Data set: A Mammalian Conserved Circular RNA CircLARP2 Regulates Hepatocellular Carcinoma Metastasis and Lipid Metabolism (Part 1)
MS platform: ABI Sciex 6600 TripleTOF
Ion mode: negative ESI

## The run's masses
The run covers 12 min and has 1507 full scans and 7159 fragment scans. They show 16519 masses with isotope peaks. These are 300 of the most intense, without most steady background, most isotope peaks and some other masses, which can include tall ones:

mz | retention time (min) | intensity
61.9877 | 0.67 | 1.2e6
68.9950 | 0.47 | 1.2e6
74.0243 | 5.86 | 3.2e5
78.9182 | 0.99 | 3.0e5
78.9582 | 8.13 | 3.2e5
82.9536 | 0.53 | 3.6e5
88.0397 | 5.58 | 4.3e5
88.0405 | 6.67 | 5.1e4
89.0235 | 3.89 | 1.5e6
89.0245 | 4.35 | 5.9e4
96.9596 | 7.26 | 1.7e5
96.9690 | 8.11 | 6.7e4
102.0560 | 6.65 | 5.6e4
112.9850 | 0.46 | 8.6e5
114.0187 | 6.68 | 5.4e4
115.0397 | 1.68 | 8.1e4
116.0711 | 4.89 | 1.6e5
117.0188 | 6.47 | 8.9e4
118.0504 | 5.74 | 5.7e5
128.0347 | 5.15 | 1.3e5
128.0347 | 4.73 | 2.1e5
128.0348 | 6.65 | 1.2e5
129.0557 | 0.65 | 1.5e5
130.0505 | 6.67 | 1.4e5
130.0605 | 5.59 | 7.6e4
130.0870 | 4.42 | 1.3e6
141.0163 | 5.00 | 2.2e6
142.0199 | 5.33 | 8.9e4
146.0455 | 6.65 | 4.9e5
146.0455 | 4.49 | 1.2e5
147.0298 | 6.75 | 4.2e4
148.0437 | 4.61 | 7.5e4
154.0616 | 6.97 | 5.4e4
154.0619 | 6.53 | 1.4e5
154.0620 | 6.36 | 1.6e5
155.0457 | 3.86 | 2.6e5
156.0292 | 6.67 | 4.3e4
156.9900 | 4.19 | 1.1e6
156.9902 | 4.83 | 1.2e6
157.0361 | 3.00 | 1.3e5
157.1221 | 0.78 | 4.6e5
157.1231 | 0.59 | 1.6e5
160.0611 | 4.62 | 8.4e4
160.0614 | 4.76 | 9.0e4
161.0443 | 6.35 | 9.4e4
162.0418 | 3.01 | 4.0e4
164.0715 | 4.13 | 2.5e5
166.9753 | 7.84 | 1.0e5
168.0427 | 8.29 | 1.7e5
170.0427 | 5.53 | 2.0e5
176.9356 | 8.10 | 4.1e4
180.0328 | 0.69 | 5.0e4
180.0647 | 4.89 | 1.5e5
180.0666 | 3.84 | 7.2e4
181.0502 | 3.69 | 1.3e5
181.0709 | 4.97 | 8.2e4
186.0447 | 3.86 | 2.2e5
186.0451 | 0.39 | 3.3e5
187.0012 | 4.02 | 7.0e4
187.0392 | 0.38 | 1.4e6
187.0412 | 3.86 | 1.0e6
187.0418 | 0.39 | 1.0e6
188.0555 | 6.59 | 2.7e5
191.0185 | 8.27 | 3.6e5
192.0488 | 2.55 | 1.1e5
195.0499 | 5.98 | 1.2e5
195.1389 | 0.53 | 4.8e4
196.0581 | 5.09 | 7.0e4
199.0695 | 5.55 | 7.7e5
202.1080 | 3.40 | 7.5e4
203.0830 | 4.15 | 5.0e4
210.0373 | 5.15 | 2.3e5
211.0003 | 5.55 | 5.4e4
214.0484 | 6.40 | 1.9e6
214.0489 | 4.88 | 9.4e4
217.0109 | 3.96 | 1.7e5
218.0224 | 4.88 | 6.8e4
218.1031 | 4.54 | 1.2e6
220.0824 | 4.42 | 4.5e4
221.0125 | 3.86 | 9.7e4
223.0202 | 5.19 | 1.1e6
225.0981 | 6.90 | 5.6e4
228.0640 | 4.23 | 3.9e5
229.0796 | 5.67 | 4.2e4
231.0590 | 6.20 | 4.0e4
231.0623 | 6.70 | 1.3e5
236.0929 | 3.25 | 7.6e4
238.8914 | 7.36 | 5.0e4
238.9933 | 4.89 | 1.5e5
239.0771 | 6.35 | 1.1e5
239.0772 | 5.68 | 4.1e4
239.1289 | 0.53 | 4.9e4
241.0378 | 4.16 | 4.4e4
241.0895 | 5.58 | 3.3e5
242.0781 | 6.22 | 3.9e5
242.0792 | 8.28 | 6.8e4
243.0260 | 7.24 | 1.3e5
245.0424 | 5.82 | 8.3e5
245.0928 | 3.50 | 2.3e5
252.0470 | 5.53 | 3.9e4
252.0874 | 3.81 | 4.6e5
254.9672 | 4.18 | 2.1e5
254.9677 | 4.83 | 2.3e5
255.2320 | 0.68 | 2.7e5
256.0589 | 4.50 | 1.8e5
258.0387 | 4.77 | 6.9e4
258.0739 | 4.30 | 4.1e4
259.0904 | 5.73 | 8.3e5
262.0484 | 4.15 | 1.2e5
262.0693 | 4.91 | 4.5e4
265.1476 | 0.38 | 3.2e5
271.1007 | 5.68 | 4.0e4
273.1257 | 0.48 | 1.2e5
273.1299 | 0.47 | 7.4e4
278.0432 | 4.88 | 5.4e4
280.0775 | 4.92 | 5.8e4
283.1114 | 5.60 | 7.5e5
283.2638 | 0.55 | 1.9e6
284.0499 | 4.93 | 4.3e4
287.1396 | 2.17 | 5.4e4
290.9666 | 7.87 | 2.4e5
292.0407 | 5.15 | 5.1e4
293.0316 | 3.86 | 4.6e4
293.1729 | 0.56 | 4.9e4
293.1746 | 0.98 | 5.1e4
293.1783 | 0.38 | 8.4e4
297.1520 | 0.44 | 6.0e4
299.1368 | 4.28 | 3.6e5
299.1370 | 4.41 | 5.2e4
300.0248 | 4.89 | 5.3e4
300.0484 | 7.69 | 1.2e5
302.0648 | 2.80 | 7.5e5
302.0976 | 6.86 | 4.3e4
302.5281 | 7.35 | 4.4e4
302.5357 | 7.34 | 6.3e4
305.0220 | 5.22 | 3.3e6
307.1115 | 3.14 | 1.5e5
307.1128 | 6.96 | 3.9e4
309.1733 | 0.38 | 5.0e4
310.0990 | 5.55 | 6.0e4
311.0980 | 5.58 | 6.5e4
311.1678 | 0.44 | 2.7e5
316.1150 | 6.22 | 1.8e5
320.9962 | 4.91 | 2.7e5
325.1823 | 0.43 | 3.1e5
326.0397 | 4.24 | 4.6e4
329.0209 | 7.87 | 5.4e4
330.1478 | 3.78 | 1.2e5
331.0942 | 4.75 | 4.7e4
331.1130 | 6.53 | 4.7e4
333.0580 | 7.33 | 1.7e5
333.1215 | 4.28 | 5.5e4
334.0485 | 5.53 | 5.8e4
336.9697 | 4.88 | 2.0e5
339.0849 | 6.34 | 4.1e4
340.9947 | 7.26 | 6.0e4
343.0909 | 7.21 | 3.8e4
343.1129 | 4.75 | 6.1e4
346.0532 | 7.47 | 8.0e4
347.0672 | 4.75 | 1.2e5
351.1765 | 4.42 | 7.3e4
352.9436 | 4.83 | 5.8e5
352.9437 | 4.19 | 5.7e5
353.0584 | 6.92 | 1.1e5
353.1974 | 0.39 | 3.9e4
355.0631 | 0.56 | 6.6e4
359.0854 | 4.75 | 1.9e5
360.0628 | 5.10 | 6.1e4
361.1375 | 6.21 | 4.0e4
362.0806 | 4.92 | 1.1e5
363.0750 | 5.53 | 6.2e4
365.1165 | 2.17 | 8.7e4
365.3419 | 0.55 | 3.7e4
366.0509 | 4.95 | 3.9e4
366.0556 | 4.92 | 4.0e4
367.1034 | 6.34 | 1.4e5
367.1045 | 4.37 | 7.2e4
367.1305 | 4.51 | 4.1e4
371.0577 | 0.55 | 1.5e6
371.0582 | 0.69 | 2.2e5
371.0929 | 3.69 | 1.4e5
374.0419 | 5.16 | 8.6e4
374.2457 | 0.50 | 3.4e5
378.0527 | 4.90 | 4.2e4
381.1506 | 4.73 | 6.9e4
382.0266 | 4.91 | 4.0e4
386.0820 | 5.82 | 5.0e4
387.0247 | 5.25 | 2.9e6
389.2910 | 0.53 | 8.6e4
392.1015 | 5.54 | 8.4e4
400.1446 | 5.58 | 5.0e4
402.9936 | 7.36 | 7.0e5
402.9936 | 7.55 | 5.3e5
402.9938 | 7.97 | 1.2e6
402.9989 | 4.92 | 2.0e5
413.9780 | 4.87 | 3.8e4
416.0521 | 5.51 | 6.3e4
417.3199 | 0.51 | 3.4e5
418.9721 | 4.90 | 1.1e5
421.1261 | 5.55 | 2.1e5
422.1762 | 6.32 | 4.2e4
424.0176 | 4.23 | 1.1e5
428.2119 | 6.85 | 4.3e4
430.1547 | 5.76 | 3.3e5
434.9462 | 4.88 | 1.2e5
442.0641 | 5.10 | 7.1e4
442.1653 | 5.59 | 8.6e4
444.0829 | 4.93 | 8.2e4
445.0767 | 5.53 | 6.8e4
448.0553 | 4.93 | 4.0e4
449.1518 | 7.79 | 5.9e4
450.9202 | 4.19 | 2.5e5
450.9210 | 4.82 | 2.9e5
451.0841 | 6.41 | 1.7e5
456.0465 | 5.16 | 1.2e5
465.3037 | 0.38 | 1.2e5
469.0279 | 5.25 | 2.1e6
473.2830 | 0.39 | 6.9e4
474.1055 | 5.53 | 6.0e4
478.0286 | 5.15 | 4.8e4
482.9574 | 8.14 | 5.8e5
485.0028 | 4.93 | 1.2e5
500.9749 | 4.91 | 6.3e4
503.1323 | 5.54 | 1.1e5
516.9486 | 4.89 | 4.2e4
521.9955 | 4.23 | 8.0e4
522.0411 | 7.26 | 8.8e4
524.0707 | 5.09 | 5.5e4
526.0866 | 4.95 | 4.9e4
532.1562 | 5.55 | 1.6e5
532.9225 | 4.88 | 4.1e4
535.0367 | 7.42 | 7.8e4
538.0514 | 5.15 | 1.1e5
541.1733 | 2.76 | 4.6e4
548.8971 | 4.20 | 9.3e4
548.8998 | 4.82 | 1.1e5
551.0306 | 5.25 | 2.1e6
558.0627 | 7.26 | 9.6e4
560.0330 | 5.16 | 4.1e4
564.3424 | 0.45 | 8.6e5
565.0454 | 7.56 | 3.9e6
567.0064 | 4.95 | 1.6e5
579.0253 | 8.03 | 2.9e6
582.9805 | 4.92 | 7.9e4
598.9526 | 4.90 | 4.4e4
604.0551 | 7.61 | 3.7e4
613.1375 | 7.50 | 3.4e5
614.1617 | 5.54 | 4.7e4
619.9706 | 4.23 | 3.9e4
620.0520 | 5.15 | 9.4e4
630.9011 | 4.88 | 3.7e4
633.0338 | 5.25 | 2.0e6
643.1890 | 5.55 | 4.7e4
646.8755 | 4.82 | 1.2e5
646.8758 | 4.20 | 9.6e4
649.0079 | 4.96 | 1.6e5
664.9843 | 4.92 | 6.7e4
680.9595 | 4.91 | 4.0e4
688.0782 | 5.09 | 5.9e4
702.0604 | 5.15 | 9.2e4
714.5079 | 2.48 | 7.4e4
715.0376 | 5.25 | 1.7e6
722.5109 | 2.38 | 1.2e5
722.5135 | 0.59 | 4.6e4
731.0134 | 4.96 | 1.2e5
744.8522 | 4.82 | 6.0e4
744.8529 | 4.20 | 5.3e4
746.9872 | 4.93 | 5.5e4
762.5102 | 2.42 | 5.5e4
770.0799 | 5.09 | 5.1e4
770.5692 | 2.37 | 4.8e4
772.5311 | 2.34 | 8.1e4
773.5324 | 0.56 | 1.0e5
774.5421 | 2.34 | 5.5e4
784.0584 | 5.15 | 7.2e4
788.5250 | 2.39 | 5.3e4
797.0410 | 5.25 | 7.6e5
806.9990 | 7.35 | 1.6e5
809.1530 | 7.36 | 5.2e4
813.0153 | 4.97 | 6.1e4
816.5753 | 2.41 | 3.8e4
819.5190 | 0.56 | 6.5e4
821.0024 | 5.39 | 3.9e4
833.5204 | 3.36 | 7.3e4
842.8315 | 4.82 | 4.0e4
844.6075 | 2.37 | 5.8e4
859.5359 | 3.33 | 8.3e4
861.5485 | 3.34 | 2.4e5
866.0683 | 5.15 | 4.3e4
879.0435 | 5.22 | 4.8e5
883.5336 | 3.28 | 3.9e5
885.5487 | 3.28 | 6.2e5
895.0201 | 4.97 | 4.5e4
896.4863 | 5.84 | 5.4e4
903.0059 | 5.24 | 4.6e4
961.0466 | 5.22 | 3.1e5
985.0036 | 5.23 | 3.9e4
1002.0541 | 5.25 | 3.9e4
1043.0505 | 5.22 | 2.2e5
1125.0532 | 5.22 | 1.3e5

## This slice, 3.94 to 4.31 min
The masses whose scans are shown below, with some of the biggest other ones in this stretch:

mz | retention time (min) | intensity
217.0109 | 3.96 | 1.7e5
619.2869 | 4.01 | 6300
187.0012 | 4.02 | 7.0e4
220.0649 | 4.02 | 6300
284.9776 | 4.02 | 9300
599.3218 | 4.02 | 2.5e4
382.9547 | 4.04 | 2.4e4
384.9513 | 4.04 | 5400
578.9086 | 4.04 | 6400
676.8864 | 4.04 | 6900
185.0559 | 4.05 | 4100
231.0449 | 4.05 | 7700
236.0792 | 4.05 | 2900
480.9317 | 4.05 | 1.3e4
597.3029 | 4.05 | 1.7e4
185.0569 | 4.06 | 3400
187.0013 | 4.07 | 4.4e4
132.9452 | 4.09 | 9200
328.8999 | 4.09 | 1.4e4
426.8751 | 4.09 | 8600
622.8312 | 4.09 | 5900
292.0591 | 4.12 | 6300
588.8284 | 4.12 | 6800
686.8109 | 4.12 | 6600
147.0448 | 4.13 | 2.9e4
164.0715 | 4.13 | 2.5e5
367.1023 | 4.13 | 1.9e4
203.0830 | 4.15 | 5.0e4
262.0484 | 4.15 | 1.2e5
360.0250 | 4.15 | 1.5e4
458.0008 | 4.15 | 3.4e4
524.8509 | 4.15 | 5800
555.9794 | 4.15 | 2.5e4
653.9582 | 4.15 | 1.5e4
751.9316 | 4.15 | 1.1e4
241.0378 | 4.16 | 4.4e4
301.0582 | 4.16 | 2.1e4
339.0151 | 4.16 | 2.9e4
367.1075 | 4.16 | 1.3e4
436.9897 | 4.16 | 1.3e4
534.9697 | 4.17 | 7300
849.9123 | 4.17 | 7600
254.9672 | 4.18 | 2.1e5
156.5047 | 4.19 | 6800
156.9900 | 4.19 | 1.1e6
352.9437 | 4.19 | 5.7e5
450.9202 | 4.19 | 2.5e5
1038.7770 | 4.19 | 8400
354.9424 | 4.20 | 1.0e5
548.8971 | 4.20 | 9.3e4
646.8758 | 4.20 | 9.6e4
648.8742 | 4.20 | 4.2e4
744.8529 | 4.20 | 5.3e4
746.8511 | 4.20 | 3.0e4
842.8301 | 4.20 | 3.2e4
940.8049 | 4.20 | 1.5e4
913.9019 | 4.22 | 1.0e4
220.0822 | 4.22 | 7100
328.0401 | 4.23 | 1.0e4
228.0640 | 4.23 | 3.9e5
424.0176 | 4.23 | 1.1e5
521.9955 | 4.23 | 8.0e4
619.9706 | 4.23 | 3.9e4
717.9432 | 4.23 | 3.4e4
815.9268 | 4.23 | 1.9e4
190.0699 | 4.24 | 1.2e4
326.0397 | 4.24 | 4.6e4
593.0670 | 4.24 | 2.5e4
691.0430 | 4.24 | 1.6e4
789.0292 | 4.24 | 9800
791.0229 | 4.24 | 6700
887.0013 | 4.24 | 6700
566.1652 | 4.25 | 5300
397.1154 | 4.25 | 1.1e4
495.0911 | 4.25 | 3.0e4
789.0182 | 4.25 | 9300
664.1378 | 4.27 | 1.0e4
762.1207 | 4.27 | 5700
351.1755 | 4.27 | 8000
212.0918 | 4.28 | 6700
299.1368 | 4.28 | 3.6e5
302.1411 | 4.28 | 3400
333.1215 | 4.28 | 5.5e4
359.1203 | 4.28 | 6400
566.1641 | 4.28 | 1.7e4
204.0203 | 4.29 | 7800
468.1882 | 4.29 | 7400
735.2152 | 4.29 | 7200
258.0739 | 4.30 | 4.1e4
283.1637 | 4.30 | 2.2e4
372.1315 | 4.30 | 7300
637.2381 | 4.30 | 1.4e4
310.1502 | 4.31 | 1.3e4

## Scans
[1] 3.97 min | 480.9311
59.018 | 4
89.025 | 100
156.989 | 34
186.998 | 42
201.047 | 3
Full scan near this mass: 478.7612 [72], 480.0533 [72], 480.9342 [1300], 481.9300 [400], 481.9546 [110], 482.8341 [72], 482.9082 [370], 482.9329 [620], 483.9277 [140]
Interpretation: Tentative formulas, best first: C15H10ClO12S2- 0.27.

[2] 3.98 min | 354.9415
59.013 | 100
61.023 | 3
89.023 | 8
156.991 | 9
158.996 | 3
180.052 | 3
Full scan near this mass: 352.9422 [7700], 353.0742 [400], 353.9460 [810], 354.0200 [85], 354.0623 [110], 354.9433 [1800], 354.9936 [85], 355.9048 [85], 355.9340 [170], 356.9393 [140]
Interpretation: Low-mass fragments fit 89.023 C3H5O3-, 59.013 C2H3O2-.

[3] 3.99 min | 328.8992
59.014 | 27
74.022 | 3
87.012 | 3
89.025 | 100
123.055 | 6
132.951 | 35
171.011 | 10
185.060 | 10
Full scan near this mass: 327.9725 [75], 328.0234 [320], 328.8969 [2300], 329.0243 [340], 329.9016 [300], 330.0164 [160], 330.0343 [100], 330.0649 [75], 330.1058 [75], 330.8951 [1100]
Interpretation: Probably not a sample metabolite as such: salt cluster ion, C4H9O8ClPK2-. A better scan would help confirm this.

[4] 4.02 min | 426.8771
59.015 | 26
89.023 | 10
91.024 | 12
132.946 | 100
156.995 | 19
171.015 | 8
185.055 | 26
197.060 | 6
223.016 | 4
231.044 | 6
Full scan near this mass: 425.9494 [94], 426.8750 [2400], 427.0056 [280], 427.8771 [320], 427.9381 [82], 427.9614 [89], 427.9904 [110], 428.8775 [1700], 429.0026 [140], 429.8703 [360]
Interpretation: Low-mass fragments fit 89.023 C3H5O3-, 59.015 C2H3O2-.

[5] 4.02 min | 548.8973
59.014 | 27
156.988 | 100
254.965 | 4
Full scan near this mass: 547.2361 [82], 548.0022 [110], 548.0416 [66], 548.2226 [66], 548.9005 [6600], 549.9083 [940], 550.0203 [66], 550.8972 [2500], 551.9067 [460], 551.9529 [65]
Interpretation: Probably not a sample metabolite as such: salt cluster ion, C6H8O14F6P2Na3-.

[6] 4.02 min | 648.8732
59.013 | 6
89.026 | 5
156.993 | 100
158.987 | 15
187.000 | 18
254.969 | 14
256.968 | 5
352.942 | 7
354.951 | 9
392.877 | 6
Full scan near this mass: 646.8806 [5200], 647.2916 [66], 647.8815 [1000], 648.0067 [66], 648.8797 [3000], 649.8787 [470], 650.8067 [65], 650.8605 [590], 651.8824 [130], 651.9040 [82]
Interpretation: Probably not a sample metabolite as such: salt cluster ion, C11H13O18Na6K2-.

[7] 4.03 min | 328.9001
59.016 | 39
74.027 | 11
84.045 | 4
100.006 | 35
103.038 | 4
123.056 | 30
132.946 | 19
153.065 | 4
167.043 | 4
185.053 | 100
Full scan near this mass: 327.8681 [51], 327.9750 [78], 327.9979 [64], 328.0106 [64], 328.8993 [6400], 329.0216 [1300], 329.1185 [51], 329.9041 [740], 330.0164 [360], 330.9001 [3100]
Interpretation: Probably not a sample metabolite as such: salt cluster ion, C4H9O8ClPK2-. A better scan would help confirm this.

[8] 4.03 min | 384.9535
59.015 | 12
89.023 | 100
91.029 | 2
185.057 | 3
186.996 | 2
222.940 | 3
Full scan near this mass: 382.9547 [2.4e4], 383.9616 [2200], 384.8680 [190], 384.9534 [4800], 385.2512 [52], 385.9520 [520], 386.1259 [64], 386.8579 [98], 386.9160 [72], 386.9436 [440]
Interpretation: Low-mass fragments fit 89.023 C3H5O3-, 59.015 C2H3O2-. Possible markers: 89.023 (lactate).

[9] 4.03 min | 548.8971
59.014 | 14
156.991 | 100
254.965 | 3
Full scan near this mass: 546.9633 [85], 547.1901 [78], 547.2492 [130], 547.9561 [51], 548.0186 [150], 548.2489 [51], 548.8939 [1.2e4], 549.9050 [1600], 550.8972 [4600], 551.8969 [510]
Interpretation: Probably not a sample metabolite as such: salt cluster ion, C6H8O14F6P2Na3-.

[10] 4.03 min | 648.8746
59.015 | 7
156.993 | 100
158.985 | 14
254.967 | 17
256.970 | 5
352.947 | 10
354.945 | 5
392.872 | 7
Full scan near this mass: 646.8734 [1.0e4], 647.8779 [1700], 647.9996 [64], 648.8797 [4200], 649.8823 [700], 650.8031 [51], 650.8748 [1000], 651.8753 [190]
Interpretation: Probably not a sample metabolite as such: salt cluster ion, C11H13O18Na6K2-.

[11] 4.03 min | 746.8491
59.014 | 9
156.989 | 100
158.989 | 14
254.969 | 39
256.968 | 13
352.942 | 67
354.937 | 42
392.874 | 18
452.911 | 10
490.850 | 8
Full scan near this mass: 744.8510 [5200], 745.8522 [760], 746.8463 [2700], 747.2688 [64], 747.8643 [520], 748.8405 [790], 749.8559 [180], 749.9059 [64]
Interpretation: Probably not a sample metabolite as such: salt cluster ion, C11H16O22PNa6K2-.

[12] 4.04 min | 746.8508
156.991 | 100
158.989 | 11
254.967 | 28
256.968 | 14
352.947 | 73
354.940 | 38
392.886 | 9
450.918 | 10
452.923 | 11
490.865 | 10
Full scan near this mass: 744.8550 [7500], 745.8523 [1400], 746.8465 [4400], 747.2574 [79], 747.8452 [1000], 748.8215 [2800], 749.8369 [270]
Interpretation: Probably not a sample metabolite as such: salt cluster ion, C11H16O22PNa6K2-.

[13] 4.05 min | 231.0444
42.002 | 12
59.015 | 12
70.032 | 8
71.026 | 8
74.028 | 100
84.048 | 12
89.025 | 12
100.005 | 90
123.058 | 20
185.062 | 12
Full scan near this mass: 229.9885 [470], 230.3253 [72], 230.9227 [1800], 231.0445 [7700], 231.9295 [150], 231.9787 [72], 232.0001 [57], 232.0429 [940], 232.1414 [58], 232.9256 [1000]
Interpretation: Low-mass fragments fit 100.005 C3H2NO3-, 71.026 C2H3N2O-, 59.015 C2H3O2-.

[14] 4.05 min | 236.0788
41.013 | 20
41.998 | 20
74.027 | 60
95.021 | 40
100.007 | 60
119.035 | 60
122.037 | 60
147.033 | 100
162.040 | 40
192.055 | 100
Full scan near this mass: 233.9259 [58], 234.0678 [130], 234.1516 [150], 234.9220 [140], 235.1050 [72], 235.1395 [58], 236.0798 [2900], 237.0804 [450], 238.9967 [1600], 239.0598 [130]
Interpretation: The ion is C9H10N5O3-. Likely class: Pteridines and derivatives.
Assigned peaks:
  41.998: CNO-
  119.035: C5H3N4-

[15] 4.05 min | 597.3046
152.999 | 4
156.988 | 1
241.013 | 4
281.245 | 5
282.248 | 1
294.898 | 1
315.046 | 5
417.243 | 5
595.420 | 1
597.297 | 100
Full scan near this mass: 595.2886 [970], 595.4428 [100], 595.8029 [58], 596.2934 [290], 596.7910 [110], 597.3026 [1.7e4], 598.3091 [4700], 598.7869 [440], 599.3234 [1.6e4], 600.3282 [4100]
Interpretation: Fragments are those of a lysophosphatidylinositol. Mass fits LPI 18:1, C27H51O12P, as [M-H]-. The chain is known only by its carbons and double bonds.
Assigned peaks:
  281.245: C18H33O2-
  417.243: C21H38O6P-
  597.297: C27H50O12P- precursor

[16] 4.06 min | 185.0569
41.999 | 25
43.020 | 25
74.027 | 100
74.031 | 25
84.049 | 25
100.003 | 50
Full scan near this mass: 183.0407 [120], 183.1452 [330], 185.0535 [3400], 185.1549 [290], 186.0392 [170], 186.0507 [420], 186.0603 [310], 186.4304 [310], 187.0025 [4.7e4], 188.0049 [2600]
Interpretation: The ion is C7H9N2O4-. A better scan would help confirm this. Much of the strong signal is not assigned to this ion.

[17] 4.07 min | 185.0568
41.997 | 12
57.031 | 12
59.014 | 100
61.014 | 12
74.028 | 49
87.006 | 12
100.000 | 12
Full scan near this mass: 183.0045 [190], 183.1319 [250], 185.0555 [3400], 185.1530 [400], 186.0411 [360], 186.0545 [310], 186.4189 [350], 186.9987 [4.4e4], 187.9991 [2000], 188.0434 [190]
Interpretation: Tentative composition C7H9N2O4-.
Assigned peaks:
  41.997: CNO-
  59.014: C2H3O2-

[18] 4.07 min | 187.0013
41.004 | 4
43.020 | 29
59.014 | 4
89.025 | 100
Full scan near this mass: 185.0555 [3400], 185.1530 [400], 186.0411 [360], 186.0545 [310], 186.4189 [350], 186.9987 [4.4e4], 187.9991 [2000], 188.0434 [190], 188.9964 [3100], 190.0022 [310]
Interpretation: Tentative composition C8H4NaO4-. This ion alone may not settle the call. Much of the strong signal is not assigned to this ion.

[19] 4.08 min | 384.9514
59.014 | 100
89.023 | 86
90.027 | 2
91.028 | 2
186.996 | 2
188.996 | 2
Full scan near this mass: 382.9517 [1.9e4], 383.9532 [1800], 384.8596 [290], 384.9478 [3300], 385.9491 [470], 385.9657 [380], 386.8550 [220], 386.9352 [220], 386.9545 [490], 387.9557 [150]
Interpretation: Low-mass fragments fit 89.023 C3H5O3-, 59.014 C2H3O2-. Possible markers: 89.023 (lactate).

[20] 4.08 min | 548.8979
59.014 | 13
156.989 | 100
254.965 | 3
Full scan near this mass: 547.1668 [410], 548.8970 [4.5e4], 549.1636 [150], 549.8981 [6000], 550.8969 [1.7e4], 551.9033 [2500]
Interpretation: Probably not a sample metabolite as such: salt cluster ion, C6H8O14F6P2Na3-.

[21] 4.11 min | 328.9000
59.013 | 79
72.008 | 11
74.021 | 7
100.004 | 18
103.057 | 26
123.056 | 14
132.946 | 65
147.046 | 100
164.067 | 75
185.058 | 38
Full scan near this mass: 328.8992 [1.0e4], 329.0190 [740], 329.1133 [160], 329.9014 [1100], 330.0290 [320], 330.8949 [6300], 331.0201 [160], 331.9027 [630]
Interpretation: Probably not a sample metabolite as such: salt cluster ion, C4H9O8ClPK2-. A better scan would help confirm this.

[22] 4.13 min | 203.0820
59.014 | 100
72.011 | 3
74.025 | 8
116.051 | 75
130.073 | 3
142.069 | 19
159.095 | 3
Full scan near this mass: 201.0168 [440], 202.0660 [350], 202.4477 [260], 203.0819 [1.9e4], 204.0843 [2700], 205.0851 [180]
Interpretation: The ion is C11H11N2O2-. A better scan would help confirm this.
Assigned peaks:
  59.014: C2H3O2-
  74.025: C2H4NO2-
  116.051: C8H6N-

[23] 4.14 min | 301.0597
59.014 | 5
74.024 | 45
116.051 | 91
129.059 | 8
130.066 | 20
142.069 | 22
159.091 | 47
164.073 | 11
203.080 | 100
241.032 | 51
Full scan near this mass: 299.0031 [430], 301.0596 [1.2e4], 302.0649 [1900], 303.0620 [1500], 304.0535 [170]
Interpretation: Low-mass fragments fit 130.066 C9H8N-, 116.051 C8H6N-, 74.024 C2H4NO2-, 59.014 C2H3O2-. Possible markers: 74.024 (glycinate).

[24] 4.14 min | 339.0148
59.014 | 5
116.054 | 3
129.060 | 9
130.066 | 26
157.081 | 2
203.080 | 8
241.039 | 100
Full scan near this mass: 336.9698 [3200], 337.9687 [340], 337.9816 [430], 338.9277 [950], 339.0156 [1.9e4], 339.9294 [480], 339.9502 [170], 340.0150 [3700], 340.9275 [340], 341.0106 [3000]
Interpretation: Losses from the precursor: H3PO4 to 241.039. Low-mass fragments fit 130.066 C9H8N-, 59.014 C2H3O2-.

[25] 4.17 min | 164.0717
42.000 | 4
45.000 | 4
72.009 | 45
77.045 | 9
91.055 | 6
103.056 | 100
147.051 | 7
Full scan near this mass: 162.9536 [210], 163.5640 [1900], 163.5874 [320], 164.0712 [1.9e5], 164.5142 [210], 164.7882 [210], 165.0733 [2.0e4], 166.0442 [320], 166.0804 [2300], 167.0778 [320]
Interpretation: The ion is C9H10NO2-.
Assigned peaks:
  72.009: C2H2NO2-
  91.055: C7H7-
  103.056: C8H7-

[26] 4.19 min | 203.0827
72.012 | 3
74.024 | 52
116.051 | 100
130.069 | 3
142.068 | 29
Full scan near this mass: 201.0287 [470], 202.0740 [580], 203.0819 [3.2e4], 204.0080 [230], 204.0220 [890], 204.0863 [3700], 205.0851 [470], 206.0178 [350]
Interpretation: Level 2: Tryptophan | C11H12N2O2 | [M-H]- | c1(CC(N)C(=O)O)c[nH]c2ccccc12.
Assigned peaks:
  74.024: C2H4NO2- glycinate
  116.051: C8H6N- (piece *c1c[nH]c2ccccc12)

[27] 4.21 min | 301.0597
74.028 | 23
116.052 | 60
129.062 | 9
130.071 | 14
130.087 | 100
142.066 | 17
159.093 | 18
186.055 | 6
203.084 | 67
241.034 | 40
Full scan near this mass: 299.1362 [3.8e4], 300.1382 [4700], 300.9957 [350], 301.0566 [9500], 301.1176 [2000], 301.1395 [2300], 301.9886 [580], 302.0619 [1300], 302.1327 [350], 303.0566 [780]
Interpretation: Losses from the precursor: H3PO4 to 203.084. Low-mass fragments fit 142.066 C10H8N-.

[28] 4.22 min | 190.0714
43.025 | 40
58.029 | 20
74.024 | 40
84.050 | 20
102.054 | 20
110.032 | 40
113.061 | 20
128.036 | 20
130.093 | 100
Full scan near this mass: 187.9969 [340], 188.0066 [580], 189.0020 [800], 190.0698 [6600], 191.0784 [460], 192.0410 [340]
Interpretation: Ion C7H12NO5-, likely [M-H]- of C7H13NO5; structure open. Much of the strong signal is not assigned to this ion.

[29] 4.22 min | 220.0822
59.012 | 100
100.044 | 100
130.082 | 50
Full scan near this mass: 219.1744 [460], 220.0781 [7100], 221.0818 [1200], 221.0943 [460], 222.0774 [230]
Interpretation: Ion C8H14NO6-, likely [M-H]- of C8H15NO6; structure open.

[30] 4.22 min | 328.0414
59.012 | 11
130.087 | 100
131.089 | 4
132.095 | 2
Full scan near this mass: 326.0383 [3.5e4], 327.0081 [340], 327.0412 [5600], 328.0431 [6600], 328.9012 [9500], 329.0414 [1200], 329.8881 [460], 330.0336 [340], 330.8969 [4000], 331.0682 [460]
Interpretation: Low-mass fragments fit 59.012 C2H3O2-. Tentative formulas, best first: C13H12FNO6P- 0.14.

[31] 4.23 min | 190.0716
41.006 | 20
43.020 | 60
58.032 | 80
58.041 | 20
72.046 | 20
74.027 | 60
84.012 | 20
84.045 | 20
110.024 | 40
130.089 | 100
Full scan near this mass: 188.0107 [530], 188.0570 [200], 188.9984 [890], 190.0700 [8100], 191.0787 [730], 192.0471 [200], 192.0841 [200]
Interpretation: The ion is C7H12NO5-.

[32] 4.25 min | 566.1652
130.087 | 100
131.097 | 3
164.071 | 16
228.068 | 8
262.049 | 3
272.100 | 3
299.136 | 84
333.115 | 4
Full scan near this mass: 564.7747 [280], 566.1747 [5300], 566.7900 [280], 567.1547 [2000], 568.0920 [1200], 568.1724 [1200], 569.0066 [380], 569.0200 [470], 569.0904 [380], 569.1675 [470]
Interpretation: Tentative formulas, best first: C29H28NO11- 0.41.

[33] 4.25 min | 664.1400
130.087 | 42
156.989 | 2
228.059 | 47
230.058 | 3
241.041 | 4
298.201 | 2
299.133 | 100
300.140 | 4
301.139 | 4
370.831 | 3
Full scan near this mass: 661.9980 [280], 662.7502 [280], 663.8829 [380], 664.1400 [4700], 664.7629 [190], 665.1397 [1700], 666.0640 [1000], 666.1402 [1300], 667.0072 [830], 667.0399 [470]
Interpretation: Tentative formulas, best first: C29H31NO15P- 0.28.

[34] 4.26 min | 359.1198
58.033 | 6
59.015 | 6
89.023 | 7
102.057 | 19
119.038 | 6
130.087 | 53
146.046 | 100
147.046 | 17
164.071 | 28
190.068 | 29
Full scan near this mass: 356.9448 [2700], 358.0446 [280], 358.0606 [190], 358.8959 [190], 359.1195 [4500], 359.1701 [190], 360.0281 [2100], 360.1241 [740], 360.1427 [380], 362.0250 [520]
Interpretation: Low-mass fragments fit 102.057 C4H8NO2-, 89.023 C3H5O3-, 59.015 C2H3O2-.

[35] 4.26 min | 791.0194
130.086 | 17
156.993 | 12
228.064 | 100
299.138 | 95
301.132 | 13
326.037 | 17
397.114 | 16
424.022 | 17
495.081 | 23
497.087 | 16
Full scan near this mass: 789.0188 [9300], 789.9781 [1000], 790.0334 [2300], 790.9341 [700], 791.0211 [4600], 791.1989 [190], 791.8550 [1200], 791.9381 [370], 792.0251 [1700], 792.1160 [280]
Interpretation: Tentative composition C32H23O20S2-.

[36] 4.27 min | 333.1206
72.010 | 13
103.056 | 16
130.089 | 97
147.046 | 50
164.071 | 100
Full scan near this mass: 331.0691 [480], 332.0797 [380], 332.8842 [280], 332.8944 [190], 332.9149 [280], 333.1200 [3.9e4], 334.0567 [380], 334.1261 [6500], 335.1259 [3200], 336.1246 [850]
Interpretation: Low-mass fragments fit 103.056 C8H7-, 72.010 C2H2NO2-.

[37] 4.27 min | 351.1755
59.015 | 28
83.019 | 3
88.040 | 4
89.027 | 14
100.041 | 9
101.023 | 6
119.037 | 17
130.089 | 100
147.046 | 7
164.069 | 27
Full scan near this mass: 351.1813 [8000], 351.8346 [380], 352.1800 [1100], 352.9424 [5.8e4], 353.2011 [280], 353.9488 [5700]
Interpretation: Low-mass fragments fit 100.041 C4H6NO2-, 59.015 C2H3O2-.

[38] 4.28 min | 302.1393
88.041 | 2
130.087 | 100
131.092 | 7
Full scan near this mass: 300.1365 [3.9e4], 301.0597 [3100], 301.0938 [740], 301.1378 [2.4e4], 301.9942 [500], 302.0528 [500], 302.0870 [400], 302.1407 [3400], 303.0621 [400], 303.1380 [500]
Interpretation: Tentative composition C17H20NO4-. A better scan would help confirm this.
Assigned peaks:
  130.087: C6H12NO2-

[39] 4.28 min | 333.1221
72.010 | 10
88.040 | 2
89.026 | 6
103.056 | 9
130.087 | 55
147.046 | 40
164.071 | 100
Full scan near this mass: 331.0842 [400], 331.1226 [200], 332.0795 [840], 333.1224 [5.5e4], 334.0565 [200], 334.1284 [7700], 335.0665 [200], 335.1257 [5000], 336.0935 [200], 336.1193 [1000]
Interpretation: Low-mass fragments fit 103.056 C8H7-, 72.010 C2H2NO2-. Tentative formulas, best first: C13H22N2O6P- 0.43.

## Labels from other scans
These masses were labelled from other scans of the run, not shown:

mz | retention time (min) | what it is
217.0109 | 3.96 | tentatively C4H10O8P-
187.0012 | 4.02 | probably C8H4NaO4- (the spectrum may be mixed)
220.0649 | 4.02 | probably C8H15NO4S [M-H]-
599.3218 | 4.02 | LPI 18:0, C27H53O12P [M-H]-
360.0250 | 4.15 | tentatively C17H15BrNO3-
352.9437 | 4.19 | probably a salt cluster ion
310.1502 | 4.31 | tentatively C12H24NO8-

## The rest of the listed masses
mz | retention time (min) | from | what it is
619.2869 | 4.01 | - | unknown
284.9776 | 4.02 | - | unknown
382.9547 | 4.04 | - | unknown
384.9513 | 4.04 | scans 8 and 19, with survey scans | probably an isotope peak of 382.9547
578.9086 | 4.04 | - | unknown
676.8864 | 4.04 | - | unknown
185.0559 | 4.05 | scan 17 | tentatively C7H9N2O4-
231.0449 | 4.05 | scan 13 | unknown
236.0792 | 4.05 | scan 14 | C9H10N5O3-
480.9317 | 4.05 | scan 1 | unknown
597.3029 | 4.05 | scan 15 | LPI 18:1, C27H51O12P [M-H]-
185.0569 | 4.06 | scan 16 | probably C7H9N2O4- (the spectrum may be mixed)
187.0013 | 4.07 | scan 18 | tentatively C8H4NaO4- (the spectrum may be mixed)
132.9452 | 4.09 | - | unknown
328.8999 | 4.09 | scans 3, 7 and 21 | probably a salt cluster ion
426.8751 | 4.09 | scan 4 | unknown
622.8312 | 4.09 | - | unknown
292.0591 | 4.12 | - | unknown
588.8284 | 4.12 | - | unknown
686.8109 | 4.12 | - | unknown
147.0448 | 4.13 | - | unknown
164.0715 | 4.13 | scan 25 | C9H10NO2-
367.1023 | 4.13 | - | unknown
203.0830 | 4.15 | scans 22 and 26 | putatively Tryptophan, C11H12N2O2 [M-H]-
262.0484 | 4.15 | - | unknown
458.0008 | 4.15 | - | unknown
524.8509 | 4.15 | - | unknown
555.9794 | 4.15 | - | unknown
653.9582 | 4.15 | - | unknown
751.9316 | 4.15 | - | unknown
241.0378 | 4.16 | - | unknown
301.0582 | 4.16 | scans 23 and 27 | unknown
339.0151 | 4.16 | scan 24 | unknown
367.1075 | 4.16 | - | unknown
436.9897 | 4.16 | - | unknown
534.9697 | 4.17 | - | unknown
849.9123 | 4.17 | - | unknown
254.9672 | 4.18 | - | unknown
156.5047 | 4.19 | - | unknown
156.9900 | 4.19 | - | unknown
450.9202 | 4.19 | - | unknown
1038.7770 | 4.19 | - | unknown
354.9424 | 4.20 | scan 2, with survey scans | probably an isotope peak of 352.9437
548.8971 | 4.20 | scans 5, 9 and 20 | probably a salt cluster ion
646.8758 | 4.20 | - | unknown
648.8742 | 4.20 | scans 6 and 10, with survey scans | probably an isotope peak of 646.8758
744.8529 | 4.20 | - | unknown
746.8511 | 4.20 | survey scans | probably an isotope peak of 744.8529
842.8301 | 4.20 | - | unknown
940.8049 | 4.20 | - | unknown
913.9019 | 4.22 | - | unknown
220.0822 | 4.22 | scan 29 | probably C8H15NO6 [M-H]-
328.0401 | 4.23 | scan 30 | unknown
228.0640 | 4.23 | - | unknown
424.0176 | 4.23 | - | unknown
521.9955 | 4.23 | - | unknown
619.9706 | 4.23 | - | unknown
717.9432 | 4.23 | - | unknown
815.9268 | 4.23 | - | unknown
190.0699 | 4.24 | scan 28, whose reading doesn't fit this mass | unknown
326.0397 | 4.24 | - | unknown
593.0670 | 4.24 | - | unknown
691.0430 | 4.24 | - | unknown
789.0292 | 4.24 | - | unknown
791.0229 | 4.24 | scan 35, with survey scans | probably an isotope peak of 789.0182, and not the ion that its scan alone suggests
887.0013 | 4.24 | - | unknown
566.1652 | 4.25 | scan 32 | unknown
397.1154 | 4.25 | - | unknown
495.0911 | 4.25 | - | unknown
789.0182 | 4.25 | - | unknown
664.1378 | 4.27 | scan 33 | unknown
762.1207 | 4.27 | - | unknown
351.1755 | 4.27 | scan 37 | unknown
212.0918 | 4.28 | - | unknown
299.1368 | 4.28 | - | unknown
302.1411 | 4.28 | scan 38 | tentatively C17H20NO4-
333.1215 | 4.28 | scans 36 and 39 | unknown
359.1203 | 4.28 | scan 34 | unknown
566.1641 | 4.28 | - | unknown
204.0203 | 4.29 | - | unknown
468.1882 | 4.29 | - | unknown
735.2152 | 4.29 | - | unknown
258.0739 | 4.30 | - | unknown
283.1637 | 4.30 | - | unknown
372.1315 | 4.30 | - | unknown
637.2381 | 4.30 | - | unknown